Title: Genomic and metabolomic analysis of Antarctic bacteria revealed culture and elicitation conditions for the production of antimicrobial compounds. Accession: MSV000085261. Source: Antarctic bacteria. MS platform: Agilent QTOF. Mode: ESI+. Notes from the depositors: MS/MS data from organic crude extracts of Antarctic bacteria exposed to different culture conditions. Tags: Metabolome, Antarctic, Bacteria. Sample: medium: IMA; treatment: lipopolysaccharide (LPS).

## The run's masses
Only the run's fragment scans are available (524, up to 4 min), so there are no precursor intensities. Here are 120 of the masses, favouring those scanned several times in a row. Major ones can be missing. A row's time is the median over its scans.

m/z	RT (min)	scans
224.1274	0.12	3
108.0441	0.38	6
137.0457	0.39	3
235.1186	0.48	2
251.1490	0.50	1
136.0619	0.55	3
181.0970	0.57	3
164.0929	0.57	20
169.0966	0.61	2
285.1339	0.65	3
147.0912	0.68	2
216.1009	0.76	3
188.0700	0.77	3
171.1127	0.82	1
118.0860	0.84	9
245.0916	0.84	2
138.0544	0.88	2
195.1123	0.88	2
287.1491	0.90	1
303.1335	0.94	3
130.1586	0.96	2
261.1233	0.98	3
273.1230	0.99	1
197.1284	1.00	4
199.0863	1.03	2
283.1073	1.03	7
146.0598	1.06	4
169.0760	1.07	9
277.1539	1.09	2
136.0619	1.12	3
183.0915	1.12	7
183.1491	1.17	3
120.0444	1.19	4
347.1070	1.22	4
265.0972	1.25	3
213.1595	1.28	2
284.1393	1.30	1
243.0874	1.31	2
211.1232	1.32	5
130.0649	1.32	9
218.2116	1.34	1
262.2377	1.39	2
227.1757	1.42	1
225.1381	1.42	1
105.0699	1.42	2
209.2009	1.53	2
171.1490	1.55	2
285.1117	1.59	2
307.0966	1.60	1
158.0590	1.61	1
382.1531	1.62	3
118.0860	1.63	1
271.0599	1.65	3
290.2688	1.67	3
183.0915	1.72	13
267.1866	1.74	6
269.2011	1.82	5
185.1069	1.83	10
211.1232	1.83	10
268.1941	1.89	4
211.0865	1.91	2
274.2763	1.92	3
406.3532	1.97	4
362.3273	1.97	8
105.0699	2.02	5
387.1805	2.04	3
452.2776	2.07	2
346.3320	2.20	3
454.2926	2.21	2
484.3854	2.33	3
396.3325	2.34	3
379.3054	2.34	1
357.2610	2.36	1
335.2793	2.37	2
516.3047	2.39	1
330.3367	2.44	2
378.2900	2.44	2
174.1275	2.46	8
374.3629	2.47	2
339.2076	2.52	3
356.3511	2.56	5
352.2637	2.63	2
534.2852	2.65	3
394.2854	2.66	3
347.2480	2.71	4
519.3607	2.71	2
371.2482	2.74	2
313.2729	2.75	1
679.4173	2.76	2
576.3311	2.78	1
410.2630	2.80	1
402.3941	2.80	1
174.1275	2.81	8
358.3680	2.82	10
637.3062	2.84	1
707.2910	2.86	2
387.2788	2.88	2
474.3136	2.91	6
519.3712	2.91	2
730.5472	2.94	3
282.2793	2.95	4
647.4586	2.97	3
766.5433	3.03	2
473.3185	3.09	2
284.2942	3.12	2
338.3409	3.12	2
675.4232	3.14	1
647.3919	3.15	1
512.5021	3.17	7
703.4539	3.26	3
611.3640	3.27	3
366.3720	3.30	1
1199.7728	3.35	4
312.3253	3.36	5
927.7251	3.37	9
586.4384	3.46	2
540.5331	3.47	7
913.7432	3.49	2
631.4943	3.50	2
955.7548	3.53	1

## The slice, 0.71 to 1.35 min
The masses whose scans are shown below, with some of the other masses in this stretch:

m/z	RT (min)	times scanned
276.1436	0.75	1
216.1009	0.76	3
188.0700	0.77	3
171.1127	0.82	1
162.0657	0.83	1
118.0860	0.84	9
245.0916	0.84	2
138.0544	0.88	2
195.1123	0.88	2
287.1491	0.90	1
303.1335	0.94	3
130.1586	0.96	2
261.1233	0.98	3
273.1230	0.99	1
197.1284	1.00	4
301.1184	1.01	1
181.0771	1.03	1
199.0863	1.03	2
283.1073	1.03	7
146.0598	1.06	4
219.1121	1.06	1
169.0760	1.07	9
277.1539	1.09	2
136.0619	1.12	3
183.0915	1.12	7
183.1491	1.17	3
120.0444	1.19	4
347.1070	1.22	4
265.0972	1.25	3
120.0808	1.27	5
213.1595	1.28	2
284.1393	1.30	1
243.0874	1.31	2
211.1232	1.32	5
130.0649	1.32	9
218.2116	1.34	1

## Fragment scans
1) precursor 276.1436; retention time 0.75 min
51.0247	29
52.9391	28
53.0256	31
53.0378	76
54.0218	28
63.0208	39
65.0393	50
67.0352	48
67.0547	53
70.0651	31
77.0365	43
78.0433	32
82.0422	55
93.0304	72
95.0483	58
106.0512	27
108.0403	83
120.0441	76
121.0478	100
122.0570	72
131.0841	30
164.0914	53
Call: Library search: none. Formula: undetermined. Small ions: 70.0651 C4H8N+, 67.0547 C5H7+, 65.0393 C5H5+.

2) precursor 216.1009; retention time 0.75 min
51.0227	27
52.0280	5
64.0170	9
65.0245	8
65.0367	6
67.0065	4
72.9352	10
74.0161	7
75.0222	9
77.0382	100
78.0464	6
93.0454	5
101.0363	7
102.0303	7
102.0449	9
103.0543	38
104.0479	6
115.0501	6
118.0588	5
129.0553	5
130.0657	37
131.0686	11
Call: Best ion formula, uncertain: C13H14NO2+. Estimated probability 0.74.
Assigned peaks: 51.0227 C4H3+; 64.0170 C4H2N+; 65.0367 C5H5+; 77.0382 C6H5+; 103.0543 C8H7+; 104.0479 C7H6N+; 130.0657 C9H8N+

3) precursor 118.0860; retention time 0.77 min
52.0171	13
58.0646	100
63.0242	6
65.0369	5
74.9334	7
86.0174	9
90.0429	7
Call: The ion is C5H12NO2+. Estimated probability 0.97.
Assigned peaks: 52.0171 C3H2N+; 58.0646 C3H8N+; 65.0369 C5H5+

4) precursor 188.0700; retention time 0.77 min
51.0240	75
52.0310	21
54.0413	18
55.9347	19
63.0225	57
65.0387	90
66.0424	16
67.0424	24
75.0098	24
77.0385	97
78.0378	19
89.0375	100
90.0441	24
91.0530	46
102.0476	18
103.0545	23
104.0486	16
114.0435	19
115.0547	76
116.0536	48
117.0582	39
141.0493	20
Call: The ion is C11H10NO2+. Estimated probability 1.00.
Assigned peaks: 51.0240 C4H3+; 63.0225 C5H3+; 65.0387 C5H5+; 77.0385 C6H5+; 89.0375 C7H5+; 91.0530 C7H7+; 103.0545 C8H7+; 104.0486 C7H6N+; 115.0547 C9H7+

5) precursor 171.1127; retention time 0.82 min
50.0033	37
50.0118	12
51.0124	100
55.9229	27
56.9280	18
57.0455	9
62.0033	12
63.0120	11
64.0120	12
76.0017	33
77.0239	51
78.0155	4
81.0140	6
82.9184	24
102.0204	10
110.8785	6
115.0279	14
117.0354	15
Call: Best ion formula, uncertain: C8H15N2O2+. A better scan would help confirm this. Much of the strong signal is not assigned to this ion.

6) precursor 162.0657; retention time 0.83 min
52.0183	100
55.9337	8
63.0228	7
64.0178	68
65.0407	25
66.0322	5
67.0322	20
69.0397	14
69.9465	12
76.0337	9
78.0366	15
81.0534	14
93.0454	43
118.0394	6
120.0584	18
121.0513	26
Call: C8H8N3O+; most likely C8H7N3O as [M+H]+. No structure assigned. Estimated probability 0.79.
Assigned peaks: 52.0183 C3H2N+; 63.0228 C5H3+; 64.0178 C4H2N+; 66.0322 C4H4N+; 93.0454 C5H5N2+; 118.0394 C6H4N3+
Structure candidates for C8H7N3O [M+H]+, most likely first: 4-Acetylimidazo[4,5-c]pyridine, CC(=O)c1nccc2nc[nH]c12, p=0.07; 1-imidazo[1,2-c]pyrimidin-3-ylethanone, CC(=O)c1cnc2ccncn12, p=0.04; none of these, p=0.89

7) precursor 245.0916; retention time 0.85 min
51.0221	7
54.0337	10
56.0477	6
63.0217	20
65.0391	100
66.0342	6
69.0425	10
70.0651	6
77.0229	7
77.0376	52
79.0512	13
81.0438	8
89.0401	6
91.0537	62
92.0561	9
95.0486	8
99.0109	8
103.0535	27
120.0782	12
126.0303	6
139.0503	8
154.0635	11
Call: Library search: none. Tentative formulas, best first: C13H13N2O3+ 0.84. Top candidate: [M+H]+ of C13H12N2O3. Assuming C13H13N2O3+: fragment formulas: 154.0635 C11H8N+, 139.0503 C6H7N2O2+, 103.0535 C8H7+, 95.0486 C6H7O+, 91.0537 C7H7+, 81.0438 C4H5N2+, 77.0376 C6H5+, 77.0229 C2H5O3+, 70.0651 C4H8N+, 66.0342 C4H4N+, 65.0391 C5H5+, 63.0217 C5H3+, 56.0477 C3H6N+, 54.0337 C3H4N+, 51.0221 C4H3+.

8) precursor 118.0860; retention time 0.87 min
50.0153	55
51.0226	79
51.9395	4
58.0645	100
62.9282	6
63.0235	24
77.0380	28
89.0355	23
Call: The ion is C5H12NO2+. Estimated probability 0.96.
Assigned peaks: 51.0226 C4H3+; 58.0645 C3H8N+

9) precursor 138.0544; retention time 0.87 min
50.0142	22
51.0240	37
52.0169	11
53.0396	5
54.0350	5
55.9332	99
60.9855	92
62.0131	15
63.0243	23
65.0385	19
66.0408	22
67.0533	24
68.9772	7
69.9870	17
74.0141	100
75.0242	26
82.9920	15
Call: Best ion formula, uncertain: C7H8NO2+. Estimated probability 0.53.
Assigned peaks: 51.0240 C4H3+; 52.0169 C3H2N+; 53.0396 C4H5+; 54.0350 C3H4N+; 63.0243 C5H3+; 65.0385 C5H5+; 67.0533 C5H7+

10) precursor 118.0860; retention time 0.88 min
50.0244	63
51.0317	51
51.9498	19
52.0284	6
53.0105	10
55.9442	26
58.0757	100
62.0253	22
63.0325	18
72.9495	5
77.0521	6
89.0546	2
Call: The ion is C5H12NO2+. Much of the strong signal is not assigned to this ion.

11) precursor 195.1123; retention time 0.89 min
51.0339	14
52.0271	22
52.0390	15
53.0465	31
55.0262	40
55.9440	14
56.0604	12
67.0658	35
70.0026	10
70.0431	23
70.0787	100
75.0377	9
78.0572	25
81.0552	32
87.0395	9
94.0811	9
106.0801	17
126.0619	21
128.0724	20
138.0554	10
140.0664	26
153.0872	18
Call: Best ion formula, uncertain: C10H15N2O2+. A better scan would help confirm this. Much of the strong signal is not assigned to this ion.

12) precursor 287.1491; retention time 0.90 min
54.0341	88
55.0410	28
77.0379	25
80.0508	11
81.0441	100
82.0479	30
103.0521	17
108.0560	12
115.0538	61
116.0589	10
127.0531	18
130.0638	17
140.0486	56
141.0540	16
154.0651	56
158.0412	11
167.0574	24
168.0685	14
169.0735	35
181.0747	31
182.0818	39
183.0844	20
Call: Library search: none. Formula: undetermined. Small ions: 80.0508 C5H6N+, 54.0341 C3H4N+.

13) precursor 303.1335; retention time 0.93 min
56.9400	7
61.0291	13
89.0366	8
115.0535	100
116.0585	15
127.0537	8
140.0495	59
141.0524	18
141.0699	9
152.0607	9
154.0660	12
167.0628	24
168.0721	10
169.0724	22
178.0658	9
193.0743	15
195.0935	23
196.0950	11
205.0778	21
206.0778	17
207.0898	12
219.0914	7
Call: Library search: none. Formula: undetermined. Small ions: 141.0699 C11H9+, 61.0291 C2H5O2+.

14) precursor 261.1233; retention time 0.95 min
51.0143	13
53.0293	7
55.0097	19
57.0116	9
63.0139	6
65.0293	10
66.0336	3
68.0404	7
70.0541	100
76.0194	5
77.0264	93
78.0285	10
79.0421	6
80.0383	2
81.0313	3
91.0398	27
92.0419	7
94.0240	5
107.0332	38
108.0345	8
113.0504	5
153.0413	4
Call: Best ion formula, uncertain: C14H17N2O3+. A better scan would help confirm this. Much of the strong signal is not assigned to this ion.

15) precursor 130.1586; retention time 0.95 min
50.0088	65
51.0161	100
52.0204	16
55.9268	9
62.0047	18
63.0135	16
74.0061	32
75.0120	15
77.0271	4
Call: Best ion formula, uncertain: C8H20N+. Much of the strong signal is not assigned to this ion.

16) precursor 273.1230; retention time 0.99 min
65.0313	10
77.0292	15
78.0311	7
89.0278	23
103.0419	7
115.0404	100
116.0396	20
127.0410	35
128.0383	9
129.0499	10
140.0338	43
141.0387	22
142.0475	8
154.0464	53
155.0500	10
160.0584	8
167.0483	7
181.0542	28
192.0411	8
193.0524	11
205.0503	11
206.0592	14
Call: C15H17N2O3+; most likely C15H16N2O3 as [M+H]+. No structure assigned. A better scan would help confirm this. Estimated probability 0.92.
Assigned peaks: 140.0338 C6H6NO3+; 167.0483 C12H7O+; 206.0592 C14H8NO+
Structure candidates for C15H16N2O3 [M+H]+, most likely first: OCC(O)C(O)Cc1nccc2c1[nH]c1ccccc12 (in silico), p=0.10; 4-(9H-Pyrido[3,4-b]indol-1-yl)-1,2,4-butanetriol, OCC(O)CC(O)c1nccc2c1[nH]c1ccccc12, p=0.06; none of these, p=0.84

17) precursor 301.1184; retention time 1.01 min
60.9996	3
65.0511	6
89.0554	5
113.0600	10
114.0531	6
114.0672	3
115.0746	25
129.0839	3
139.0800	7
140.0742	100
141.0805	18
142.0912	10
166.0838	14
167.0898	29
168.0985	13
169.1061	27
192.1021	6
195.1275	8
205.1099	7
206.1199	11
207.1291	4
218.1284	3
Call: The ion is C16H17N2O4+. A better scan would help confirm this. Much of the strong signal is not assigned to this ion.

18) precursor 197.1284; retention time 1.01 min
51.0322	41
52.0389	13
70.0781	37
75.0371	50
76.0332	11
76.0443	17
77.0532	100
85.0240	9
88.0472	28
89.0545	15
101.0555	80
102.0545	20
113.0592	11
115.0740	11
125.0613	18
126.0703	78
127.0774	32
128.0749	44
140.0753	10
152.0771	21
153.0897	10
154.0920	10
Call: Best ion formula, uncertain: C10H17N2O2+. A better scan would help confirm this. Much of the strong signal is not assigned to this ion.

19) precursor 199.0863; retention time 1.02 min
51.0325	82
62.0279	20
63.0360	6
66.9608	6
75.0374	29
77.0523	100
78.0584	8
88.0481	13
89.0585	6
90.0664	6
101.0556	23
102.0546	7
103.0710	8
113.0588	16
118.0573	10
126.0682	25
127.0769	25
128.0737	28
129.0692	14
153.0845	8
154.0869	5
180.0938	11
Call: The ion is C12H11N2O+. A better scan would help confirm this. Much of the strong signal is not assigned to this ion.

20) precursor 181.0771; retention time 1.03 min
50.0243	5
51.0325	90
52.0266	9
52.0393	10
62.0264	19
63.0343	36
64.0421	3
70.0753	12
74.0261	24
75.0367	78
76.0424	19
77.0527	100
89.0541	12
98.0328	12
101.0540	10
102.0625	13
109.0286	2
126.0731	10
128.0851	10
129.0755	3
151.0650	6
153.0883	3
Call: Best ion formula, uncertain: C12H9N2+. A better scan would help confirm this. Much of the strong signal is not assigned to this ion.

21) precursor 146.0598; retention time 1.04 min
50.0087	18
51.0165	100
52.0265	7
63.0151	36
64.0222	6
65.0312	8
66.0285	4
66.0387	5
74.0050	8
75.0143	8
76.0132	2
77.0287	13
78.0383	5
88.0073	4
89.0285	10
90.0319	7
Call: The ion is C9H8NO+. Much of the strong signal is not assigned to this ion.

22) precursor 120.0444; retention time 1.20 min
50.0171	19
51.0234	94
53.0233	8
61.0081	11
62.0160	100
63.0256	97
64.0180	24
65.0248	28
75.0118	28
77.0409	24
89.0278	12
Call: C7H6NO+; most likely C7H5NO as [M+H]+. No structure assigned. Estimated probability 0.92.
Assigned peaks: 51.0234 C4H3+
Structure candidates for C7H5NO [M+H]+, most likely first: Anthranil, c1ccc2nocc2c1, p=0.24; Phenyl isocyanate, O=C=Nc1ccccc1, p=0.12; Benzisoxazole, c1ccc2oncc2c1, p=0.08; 7-azabicyclo[4.2.0]octa-1,3,5-trien-8-one, O=C1Nc2ccccc21, p=0.03; none of these, p=0.53

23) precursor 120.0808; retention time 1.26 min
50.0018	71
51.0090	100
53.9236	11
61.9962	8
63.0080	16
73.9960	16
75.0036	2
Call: The ion is C8H10N+. Estimated probability 0.99.
Assigned peaks: 50.0018 C3N+

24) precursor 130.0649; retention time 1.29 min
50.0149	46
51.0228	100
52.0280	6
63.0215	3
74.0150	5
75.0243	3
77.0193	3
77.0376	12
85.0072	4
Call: Level 2: Quinoline | C9H7N | [M+H]+ | c1ccc2ncccc2c1. Class: Organoheterocyclic compounds > Quinolines and derivatives.
Assigned peaks: 51.0228 C4H3+; 63.0215 C5H3+; 77.0376 C6H5+ phenyl

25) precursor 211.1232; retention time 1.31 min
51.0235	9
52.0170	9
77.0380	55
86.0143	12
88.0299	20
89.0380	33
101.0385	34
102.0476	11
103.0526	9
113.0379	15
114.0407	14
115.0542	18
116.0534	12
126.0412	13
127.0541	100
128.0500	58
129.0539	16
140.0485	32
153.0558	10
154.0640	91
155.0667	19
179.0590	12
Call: C14H15N2+; most likely C14H14N2 as [M+H]+. No structure assigned. Estimated probability 0.95.
Assigned peaks: 51.0235 C4H3+; 52.0170 C3H2N+; 77.0380 C6H5+; 89.0380 C7H5+; 101.0385 C8H5+; 103.0526 C8H7+; 113.0379 C9H5+; 115.0542 C9H7+; 127.0541 C10H7+; 128.0500 C9H6N+; 140.0485 C10H6N+; 154.0640 C11H8N+
Structure candidates for C14H14N2 [M+H]+, most likely first: 1-propyl-9H-pyrido[3,4-b]indole, CCCc1nccc2c1[nH]c1ccccc12, p=0.41; none of these, p=0.59

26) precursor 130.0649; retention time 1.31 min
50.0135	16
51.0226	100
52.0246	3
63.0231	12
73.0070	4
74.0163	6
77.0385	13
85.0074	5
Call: Level 3: C9H7N | [M+H]+ | Quinoline or isomer | c1ccc2ncccc2c1. Class: Organoheterocyclic compounds / Quinolines and derivatives.
Assigned peaks: 51.0226 C4H3+; 63.0231 C5H3+; 77.0385 C6H5+

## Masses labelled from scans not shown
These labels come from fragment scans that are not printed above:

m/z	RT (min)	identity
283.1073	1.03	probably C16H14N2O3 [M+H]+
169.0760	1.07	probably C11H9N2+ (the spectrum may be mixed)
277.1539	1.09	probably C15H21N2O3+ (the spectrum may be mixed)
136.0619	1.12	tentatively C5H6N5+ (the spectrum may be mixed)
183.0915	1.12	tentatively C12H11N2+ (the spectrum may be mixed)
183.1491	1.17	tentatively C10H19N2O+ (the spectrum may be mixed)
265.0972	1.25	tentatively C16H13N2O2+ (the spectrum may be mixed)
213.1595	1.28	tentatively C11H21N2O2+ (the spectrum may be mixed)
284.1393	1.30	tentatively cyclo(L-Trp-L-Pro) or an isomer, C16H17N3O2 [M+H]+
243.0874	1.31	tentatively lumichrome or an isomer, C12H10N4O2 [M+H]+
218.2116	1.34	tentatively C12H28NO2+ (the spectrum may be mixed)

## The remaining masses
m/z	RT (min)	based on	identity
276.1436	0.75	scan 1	unlabelled
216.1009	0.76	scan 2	tentatively C13H14NO2+
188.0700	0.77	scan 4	C11H10NO2+
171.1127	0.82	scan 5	tentatively C8H15N2O2+ (the spectrum may be mixed)
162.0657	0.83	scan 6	probably C8H7N3O [M+H]+
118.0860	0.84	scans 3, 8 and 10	C5H12NO2+
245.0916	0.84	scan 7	unlabelled
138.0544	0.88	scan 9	tentatively C7H8NO2+
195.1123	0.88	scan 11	tentatively C10H15N2O2+ (the spectrum may be mixed)
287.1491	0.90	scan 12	unlabelled
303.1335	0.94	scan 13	unlabelled
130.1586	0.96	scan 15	tentatively C8H20N+ (the spectrum may be mixed)
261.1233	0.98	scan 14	tentatively C14H17N2O3+ (the spectrum may be mixed)
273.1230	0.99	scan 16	probably C15H16N2O3 [M+H]+
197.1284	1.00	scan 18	tentatively C10H17N2O2+ (the spectrum may be mixed)
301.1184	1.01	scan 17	probably C16H17N2O4+ (the spectrum may be mixed)
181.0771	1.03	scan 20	tentatively C12H9N2+ (the spectrum may be mixed)
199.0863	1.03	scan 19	probably C12H11N2O+ (the spectrum may be mixed)
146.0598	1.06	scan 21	probably C9H8NO+ (the spectrum may be mixed)
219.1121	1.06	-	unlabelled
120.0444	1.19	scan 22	probably C7H5NO [M+H]+
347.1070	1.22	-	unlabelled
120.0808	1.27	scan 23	C8H10N+
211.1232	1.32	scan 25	probably C14H14N2 [M+H]+
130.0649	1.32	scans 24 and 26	putatively Quinoline, C9H7N [M+H]+